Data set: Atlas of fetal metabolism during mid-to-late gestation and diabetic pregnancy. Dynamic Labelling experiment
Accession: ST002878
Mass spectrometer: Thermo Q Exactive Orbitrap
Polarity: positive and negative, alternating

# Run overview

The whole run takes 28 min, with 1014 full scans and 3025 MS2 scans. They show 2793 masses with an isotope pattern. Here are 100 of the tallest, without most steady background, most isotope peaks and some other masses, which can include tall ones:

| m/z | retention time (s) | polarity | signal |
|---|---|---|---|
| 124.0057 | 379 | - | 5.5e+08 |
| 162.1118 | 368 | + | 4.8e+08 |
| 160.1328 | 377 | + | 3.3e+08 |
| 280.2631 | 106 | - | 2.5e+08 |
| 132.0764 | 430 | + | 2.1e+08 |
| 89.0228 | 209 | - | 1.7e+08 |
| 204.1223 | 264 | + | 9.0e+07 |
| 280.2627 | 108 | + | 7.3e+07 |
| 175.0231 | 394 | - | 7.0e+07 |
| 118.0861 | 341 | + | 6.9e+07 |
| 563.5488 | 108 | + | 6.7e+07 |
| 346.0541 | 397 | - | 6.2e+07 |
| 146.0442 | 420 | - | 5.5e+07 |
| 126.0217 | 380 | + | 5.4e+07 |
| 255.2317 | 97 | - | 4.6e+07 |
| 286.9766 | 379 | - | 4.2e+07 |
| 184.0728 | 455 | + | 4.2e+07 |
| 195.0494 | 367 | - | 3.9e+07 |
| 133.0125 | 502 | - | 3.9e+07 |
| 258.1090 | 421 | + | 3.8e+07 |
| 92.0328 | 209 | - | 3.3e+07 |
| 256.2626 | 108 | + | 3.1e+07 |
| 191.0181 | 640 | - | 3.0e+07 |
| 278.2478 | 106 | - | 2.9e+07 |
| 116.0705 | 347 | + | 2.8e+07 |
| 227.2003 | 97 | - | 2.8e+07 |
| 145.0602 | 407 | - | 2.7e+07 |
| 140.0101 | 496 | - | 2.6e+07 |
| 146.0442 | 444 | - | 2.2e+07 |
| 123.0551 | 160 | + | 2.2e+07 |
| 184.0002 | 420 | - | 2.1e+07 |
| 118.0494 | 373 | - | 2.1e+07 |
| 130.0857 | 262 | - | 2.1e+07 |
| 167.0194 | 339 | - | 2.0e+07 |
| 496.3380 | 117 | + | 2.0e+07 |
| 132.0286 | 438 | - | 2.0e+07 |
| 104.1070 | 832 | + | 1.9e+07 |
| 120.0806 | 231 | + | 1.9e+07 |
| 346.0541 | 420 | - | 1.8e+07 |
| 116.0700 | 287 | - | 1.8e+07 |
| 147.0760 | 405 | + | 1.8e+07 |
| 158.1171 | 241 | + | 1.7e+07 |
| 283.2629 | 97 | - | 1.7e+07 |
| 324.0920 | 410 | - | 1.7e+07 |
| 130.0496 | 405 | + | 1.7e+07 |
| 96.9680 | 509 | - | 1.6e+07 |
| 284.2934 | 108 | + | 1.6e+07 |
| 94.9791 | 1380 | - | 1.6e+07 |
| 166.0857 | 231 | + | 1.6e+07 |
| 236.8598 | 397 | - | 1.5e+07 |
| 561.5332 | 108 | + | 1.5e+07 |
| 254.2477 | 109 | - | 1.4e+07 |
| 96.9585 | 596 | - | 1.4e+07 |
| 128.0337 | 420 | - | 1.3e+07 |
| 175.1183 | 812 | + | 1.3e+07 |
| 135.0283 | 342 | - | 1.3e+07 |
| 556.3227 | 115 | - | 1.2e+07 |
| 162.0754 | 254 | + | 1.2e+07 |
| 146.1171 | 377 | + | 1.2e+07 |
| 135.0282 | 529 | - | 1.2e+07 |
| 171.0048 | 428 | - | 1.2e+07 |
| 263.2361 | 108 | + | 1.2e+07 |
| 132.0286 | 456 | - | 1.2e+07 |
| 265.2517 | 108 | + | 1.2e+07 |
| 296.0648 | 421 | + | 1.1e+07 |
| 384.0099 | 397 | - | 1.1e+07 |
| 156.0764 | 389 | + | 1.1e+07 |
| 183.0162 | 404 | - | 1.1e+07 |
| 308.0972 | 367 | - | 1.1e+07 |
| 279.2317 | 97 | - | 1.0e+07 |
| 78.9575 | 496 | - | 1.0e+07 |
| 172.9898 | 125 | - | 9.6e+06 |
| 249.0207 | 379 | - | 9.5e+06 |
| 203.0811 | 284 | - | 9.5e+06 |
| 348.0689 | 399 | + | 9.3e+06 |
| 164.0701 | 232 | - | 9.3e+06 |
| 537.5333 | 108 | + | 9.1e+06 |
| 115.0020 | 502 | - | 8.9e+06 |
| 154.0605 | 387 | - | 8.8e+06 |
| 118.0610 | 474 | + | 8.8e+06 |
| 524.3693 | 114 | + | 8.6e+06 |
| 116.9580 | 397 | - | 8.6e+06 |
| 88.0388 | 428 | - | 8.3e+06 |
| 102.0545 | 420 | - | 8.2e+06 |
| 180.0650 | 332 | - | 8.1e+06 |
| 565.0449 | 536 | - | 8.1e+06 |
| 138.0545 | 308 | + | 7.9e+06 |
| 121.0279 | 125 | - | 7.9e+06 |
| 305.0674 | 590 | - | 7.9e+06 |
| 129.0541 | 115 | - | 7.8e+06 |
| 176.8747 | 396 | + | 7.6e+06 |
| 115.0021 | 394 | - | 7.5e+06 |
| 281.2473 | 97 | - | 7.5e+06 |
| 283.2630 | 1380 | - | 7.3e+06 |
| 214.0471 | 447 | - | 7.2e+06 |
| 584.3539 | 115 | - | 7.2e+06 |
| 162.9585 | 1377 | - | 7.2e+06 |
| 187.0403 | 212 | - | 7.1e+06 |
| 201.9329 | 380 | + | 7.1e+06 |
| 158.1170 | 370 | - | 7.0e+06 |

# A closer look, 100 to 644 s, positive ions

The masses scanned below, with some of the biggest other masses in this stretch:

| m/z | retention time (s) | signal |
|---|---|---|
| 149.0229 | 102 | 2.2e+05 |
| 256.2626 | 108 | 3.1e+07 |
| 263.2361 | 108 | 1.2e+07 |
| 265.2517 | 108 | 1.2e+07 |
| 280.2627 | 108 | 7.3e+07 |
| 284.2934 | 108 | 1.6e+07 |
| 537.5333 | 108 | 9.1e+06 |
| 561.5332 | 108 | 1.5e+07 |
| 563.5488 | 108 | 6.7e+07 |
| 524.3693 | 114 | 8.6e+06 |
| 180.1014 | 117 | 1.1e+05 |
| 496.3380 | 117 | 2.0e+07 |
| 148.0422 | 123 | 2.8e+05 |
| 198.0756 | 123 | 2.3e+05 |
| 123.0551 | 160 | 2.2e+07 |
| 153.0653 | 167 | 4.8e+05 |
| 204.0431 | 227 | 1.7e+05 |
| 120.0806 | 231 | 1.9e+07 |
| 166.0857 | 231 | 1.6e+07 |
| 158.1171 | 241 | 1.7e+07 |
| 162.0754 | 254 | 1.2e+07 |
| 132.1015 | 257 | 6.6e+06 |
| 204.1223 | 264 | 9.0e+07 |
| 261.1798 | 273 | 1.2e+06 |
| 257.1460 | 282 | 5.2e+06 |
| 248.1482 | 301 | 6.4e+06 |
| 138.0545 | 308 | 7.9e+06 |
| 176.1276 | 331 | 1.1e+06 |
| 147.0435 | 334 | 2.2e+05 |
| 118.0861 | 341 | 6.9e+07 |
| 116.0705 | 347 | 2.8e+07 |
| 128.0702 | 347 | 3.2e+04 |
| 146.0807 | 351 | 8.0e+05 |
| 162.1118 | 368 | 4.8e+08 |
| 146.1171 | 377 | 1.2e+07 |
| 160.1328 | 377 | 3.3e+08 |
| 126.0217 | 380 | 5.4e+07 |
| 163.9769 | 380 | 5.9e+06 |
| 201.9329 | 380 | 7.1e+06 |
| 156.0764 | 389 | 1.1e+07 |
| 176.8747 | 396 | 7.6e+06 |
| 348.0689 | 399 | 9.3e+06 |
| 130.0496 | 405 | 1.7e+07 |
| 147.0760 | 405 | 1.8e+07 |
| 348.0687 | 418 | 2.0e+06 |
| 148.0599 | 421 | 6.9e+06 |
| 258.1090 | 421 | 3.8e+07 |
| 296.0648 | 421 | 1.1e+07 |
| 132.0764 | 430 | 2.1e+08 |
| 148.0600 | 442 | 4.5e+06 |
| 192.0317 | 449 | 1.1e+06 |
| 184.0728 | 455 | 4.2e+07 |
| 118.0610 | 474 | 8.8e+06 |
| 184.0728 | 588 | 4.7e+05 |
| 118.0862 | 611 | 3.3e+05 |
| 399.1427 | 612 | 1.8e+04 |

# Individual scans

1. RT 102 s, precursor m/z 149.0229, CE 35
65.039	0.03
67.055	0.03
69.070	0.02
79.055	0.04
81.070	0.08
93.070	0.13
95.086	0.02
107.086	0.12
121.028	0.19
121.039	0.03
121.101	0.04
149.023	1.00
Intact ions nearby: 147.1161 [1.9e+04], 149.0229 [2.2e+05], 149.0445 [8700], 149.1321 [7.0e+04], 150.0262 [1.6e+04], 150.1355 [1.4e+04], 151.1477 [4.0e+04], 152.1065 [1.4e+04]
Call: The ion is C8H5O3+.

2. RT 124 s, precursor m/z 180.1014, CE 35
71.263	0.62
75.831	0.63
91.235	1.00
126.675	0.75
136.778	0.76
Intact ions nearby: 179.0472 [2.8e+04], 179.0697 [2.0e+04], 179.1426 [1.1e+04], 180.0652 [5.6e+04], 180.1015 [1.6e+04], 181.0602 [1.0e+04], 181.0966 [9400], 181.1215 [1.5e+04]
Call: The ion is C10H14NO2+. A better scan would help confirm this. Much of the strong signal is not assigned to this ion. The spectrum may be mixed.

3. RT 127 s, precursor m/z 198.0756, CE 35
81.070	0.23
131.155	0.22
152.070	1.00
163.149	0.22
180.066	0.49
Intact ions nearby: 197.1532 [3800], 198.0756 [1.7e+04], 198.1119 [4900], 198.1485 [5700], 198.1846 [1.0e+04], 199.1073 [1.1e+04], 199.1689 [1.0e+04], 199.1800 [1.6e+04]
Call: Ion C9H12NO4+, likely [M+H]+ of C9H11NO4; structure open. The spectrum may be mixed.
Ranked candidates for C9H11NO4 [M+H]+: 35% Cc1cc(O)cc(=O)n1C(C)C(=O)O; 65% something else
Annotated peaks: 180.066: C9H10NO3+; 152.070: C8H10NO2+; 81.070: C6H9+

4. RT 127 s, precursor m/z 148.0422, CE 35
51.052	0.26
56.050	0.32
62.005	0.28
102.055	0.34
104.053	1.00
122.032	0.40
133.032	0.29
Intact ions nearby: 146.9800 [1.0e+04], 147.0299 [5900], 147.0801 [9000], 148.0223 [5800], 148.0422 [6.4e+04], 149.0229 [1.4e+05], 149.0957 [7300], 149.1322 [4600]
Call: Tentative composition C5H10NO2S+.
Ranked candidates for C5H11NO3S [M+H-H2O]+: 11% 2-(hydroxyamino)-4-methylsulfanylbutanoic acid, CSCCC(NO)C(=O)O; 89% something else
Annotated peaks: 104.053: C4H10NS+; 102.055: C4H8NO2+; 62.005: CH4NS+; 56.050: C3H6N+

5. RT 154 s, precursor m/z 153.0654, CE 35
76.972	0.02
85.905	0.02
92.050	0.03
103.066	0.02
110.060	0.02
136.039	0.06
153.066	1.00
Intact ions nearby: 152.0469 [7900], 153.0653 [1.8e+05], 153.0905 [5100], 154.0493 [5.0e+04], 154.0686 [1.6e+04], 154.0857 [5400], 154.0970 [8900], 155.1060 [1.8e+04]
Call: Ion C7H9N2O2+, likely [M+H]+ of C7H8N2O2; structure open.
Ranked candidates for C7H8N2O2 [M+H]+: 48% N1-Methyl-4-pyridone-3-carboxamide, Cn1ccc(=O)c(C(N)=O)c1; 4% 4-(hydroxyamino)benzamide, NC(=O)c1ccc(NO)cc1; 48% something else
Annotated peaks: 153.066: C7H9N2O2+ (precursor); 136.039: C7H6NO2+; 110.060: C6H8NO+; 92.050: C6H6N+

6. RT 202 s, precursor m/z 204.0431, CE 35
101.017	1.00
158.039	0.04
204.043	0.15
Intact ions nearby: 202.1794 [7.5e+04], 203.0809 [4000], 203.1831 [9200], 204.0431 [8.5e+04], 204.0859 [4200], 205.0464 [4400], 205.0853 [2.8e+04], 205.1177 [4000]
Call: Tentative composition C6H10N3O3S+.
Annotated peaks: 204.043: C6H10N3O3S+ (precursor); 101.017: C3H5N2S+

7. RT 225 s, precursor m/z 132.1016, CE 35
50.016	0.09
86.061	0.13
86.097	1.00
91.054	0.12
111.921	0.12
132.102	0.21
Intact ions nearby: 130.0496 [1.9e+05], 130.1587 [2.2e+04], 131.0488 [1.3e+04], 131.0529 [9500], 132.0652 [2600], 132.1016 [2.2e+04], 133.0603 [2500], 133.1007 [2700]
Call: Ion C6H14NO2+, likely [M+H]+ of C6H13NO2; structure open. Class: Carboxylic acids and derivatives.
Ranked candidates for C6H13NO2 [M+H]+: 11% Leucine, CC(C)CC(N)C(=O)O; 3% Isoleucine, CCC(C)C(N)C(=O)O; 86% something else
Annotated peaks: 132.102: C6H14NO2+ (precursor); 86.097: C5H12N+; 86.061: C4H8NO+

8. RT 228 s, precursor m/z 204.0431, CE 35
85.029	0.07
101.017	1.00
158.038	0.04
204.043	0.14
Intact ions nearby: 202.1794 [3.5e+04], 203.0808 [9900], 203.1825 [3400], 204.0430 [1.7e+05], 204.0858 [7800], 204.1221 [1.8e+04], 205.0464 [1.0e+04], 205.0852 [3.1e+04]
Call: The ion is C6H10N3O3S+. A better scan would help confirm this.
Annotated peaks: 204.043: C6H10N3O3S+ (precursor); 101.017: C3H5N2S+; 85.029: C4H5O2+

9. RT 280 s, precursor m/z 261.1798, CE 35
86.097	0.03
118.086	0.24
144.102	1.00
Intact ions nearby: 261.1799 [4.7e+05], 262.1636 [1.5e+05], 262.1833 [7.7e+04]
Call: The ion is C12H25N2O4+.
Annotated peaks: 144.102: C7H14NO2+; 118.086: C5H12NO2+

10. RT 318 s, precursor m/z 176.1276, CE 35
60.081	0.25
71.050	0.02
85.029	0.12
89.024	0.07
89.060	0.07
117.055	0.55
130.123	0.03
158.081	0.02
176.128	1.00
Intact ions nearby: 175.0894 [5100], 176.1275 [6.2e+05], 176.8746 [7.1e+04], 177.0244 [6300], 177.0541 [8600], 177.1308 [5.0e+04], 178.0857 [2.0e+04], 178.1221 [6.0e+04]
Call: The ion is C8H18NO3+.
Ranked candidates for C8H18NO3 [M]+: 14% (3-carboxy-3-methoxypropyl)-trimethylazanium, COC(CC[N+](C)(C)C)C(=O)O; 6% COC(=O)C(O)CC[N+](C)(C)C (in silico); 80% something else
Annotated peaks: 176.128: C8H18NO3+ (precursor); 130.123: C7H16NO+; 117.055: C5H9O3+; 89.060: C4H9O2+; 89.024: C3H5O3+; 85.029: C4H5O2+; 71.050: C4H7O+; 60.081: C3H10N+

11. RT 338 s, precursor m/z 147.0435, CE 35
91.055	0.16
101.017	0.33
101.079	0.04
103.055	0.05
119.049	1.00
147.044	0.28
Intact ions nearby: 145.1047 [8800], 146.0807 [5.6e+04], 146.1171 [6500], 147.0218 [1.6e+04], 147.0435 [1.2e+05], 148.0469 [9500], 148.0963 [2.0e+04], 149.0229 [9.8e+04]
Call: The ion is C9H7O2+.
Annotated peaks: 147.044: C9H7O2+ (precursor); 119.049: C8H7O+; 103.055: C8H7+; 91.055: C7H7+

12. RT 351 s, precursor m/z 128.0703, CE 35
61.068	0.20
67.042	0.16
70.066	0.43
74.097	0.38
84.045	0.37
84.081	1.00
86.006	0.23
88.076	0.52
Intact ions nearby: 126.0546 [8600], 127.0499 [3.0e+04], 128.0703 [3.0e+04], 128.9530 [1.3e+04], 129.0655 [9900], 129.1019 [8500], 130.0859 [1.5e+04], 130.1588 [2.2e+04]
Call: The ion is C6H10NO2+.
Annotated peaks: 84.081: C5H10N+; 84.045: C4H6NO+; 70.066: C4H8N+

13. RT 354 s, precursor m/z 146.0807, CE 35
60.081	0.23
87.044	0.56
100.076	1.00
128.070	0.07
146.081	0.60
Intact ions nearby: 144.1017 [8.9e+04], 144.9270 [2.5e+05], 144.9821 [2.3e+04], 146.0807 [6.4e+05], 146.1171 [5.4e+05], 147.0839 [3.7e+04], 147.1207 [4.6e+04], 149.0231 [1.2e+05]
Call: Ion C6H12NO3+, likely [M+H]+ of C6H11NO3; structure open. Class: Carboxylic acids and derivatives.
Ranked candidates for C6H11NO3 [M+H]+: 11% CN1CC(O)CC1C(=O)O; 3% O=C(O)C1CCC(O)CN1; 86% something else
Annotated peaks: 146.081: C6H12NO3+ (precursor); 128.070: C6H10NO2+; 100.076: C5H10NO+; 87.044: C4H7O2+; 60.081: C3H10N+

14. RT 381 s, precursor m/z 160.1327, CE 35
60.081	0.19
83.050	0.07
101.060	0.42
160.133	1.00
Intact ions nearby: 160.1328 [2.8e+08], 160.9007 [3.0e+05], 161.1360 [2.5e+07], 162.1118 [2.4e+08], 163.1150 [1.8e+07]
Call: The ion is C8H18NO2+.
Annotated peaks: 160.133: C8H18NO2+ (precursor); 101.060: C5H9O2+; 83.050: C5H7O+; 60.081: C3H10N+

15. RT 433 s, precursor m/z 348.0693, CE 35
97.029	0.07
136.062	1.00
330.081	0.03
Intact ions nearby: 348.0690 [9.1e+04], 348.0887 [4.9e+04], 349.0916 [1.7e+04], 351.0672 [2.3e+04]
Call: [M+H]+ of C10H14N5O7P: 3'-AMP, Nc1ncnc2c1ncn2C1OC(CO)C(OP(=O)(O)O)C1O, or an isomer much like it. Class: Purine nucleotides.
Annotated peaks: 136.062: C5H6N5+; 97.029: C5H5O2+

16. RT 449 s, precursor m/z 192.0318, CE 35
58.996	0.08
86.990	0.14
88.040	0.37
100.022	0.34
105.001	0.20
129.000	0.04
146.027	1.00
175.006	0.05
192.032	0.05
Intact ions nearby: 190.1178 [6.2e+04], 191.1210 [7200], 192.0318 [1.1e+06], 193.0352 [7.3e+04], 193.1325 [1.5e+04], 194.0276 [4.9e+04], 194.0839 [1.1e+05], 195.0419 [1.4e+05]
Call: Tentatively 2-methyl-1,3-thiazolidine-2,4-dicarboxylic acid, CC1(C(=O)O)NC(C(=O)O)CS1 (C6H9NO4S, [M+H]+). Class: Carboxylic acids and derivatives.
Ranked candidates for C6H9NO4S [M+H]+: 50% 2-methyl-1,3-thiazolidine-2,4-dicarboxylic acid, CC1(C(=O)O)NC(C(=O)O)CS1; 8% 2-(carboxymethyl)-1,3-thiazolidine-4-carboxylic acid, O=C(O)CC1NC(C(=O)O)CS1; 5% 2-methyl-1,3-thiazolidine-2,5-dicarboxylic acid, CC1(C(=O)O)NCC(C(=O)O)S1; 4% thiomorpholine-3,5-dicarboxylic acid, O=C(O)C1CSCC(C(=O)O)N1; 33% something else
Annotated peaks: 192.032: C6H10NO4S+ (precursor); 175.006: C6H7O4S+; 146.027: C5H8NO2S+; 129.000: C5H5O2S+; 105.001: C3H5O2S+; 100.022: C4H6NS+; 88.040: C3H6NO2+; 86.990: C3H3OS+; 58.996: C2H3S+

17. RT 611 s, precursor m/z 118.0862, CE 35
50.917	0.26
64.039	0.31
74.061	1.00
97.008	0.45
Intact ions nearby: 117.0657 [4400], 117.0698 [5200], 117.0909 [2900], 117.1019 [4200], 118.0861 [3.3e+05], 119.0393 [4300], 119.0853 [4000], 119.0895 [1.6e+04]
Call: The ion is C5H12NO2+.
Annotated peaks: 74.061: C3H8NO+; 64.039: CH6NO2+

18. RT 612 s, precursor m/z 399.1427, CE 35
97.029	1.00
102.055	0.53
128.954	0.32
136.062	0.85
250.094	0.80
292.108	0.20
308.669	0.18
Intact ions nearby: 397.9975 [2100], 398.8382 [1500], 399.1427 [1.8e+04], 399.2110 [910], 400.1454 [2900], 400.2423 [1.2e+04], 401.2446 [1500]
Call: The ion is C15H23N6O5S+. Class: 5'-deoxyribonucleosides.
Annotated peaks: 292.108: C9H18N5O4S+; 250.094: C10H12N5O3+; 136.062: C5H6N5+; 102.055: C4H8NO2+; 97.029: C5H5O2+

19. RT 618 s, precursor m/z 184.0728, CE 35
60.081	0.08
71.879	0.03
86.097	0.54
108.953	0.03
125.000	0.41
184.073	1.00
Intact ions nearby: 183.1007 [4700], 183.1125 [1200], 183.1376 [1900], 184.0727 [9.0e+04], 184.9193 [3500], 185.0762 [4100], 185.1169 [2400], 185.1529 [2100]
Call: Best structure, with high confidence: Phosphocholine, C[N+](C)(C)CCOP(=O)([O-])O (C5H15NO4P, [M]+).
Ranked candidates for C5H14NO4P [M]+: 96% Phosphocholine, C[N+](C)(C)CCOP(=O)([O-])O; 4% something else
Annotated peaks: 184.073: C5H15NO4P+ (precursor); 125.000: C2H6O4P+; 86.097: C5H12N+; 60.081: C3H10N+ protonated trimethylamine

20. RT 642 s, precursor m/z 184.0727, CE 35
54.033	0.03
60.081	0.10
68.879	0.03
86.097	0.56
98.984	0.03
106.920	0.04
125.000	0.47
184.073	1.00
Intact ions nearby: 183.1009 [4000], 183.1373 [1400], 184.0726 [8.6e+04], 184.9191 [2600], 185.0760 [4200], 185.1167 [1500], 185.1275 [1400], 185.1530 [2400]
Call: Best structure, with high confidence: Phosphocholine, C[N+](C)(C)CCOP(=O)([O-])O (C5H15NO4P, [M]+).
Ranked candidates for C5H14NO4P [M]+: 96% Phosphocholine, C[N+](C)(C)CCOP(=O)([O-])O; 4% something else
Annotated peaks: 184.073: C5H15NO4P+ (precursor); 125.000: C2H6O4P+; 98.984: H4O4P+; 86.097: C5H12N+; 60.081: C3H10N+ protonated trimethylamine; 54.033: C3H4N+

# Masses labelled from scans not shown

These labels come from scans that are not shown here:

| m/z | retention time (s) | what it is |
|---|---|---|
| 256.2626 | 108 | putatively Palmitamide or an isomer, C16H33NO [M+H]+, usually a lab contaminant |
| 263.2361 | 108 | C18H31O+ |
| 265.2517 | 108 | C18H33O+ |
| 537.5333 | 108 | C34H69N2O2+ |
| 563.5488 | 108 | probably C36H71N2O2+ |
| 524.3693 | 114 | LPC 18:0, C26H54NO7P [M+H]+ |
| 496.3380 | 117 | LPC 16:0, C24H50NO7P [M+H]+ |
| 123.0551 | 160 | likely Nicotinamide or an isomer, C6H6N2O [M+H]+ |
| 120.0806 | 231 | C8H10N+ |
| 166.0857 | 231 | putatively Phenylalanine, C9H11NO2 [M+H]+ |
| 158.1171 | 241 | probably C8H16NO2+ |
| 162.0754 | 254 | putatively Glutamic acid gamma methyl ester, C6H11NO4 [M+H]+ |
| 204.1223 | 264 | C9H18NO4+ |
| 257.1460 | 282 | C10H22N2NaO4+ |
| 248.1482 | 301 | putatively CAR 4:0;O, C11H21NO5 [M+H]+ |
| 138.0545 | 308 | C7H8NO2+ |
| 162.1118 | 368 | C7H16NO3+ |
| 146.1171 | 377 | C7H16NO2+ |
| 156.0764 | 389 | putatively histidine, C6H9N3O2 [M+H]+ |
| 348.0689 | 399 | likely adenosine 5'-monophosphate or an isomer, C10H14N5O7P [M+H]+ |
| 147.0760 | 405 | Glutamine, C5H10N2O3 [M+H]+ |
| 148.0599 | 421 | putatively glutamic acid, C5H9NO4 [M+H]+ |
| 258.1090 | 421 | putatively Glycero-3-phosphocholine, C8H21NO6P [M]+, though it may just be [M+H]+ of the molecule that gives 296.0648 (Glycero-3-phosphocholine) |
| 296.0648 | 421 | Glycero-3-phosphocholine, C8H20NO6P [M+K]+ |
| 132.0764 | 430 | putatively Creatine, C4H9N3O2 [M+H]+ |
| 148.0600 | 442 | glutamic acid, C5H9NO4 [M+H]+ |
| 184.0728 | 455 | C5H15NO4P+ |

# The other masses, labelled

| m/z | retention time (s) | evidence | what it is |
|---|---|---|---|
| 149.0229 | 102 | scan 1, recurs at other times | probably C8H5O3+ (perhaps background, or a peak's tail) |
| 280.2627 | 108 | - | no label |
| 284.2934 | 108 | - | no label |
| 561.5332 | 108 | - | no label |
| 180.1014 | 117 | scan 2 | probably C10H14NO2+ (the spectrum may be mixed) |
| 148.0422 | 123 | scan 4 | tentatively C5H10NO2S+ |
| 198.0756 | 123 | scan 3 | probably C9H11NO4 [M+H]+ (the spectrum may be mixed) |
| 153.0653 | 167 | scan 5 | probably C7H8N2O2 [M+H]+ |
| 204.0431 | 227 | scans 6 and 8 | tentatively C6H10N3O3S+ |
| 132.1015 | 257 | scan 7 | probably C6H13NO2 [M+H]+ |
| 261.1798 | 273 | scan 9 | C12H25N2O4+ |
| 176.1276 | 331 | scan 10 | C8H18NO3+ |
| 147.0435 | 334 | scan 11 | C9H7O2+ |
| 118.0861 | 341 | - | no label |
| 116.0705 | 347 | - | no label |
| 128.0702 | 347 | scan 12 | C6H10NO2+ |
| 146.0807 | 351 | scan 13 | probably C6H11NO3 [M+H]+ |
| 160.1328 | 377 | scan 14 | C8H18NO2+ |
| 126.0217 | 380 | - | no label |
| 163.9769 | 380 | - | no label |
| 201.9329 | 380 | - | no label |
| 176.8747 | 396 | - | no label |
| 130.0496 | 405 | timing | probably [M+H-NH3]+ of the molecule that gives 147.0760 (Glutamine) |
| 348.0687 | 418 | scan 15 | 3'-AMP or an isomer, C10H14N5O7P [M+H]+ |
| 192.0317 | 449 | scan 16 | tentatively 2-methyl-1,3-thiazolidine-2,4-dicarboxylic acid, C6H9NO4S [M+H]+ |
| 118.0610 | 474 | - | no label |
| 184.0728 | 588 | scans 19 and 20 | Phosphocholine, C5H15NO4P [M]+ |
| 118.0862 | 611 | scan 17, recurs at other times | C5H12NO2+ (perhaps background, or a peak's tail) |
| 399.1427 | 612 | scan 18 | C15H23N6O5S+ |

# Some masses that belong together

- At 405 s, 2 masses probably come from one molecule, Glutamine (C5H10N2O3): 147.0760 [M+H]+ and 130.0496 [M+H-NH3]+.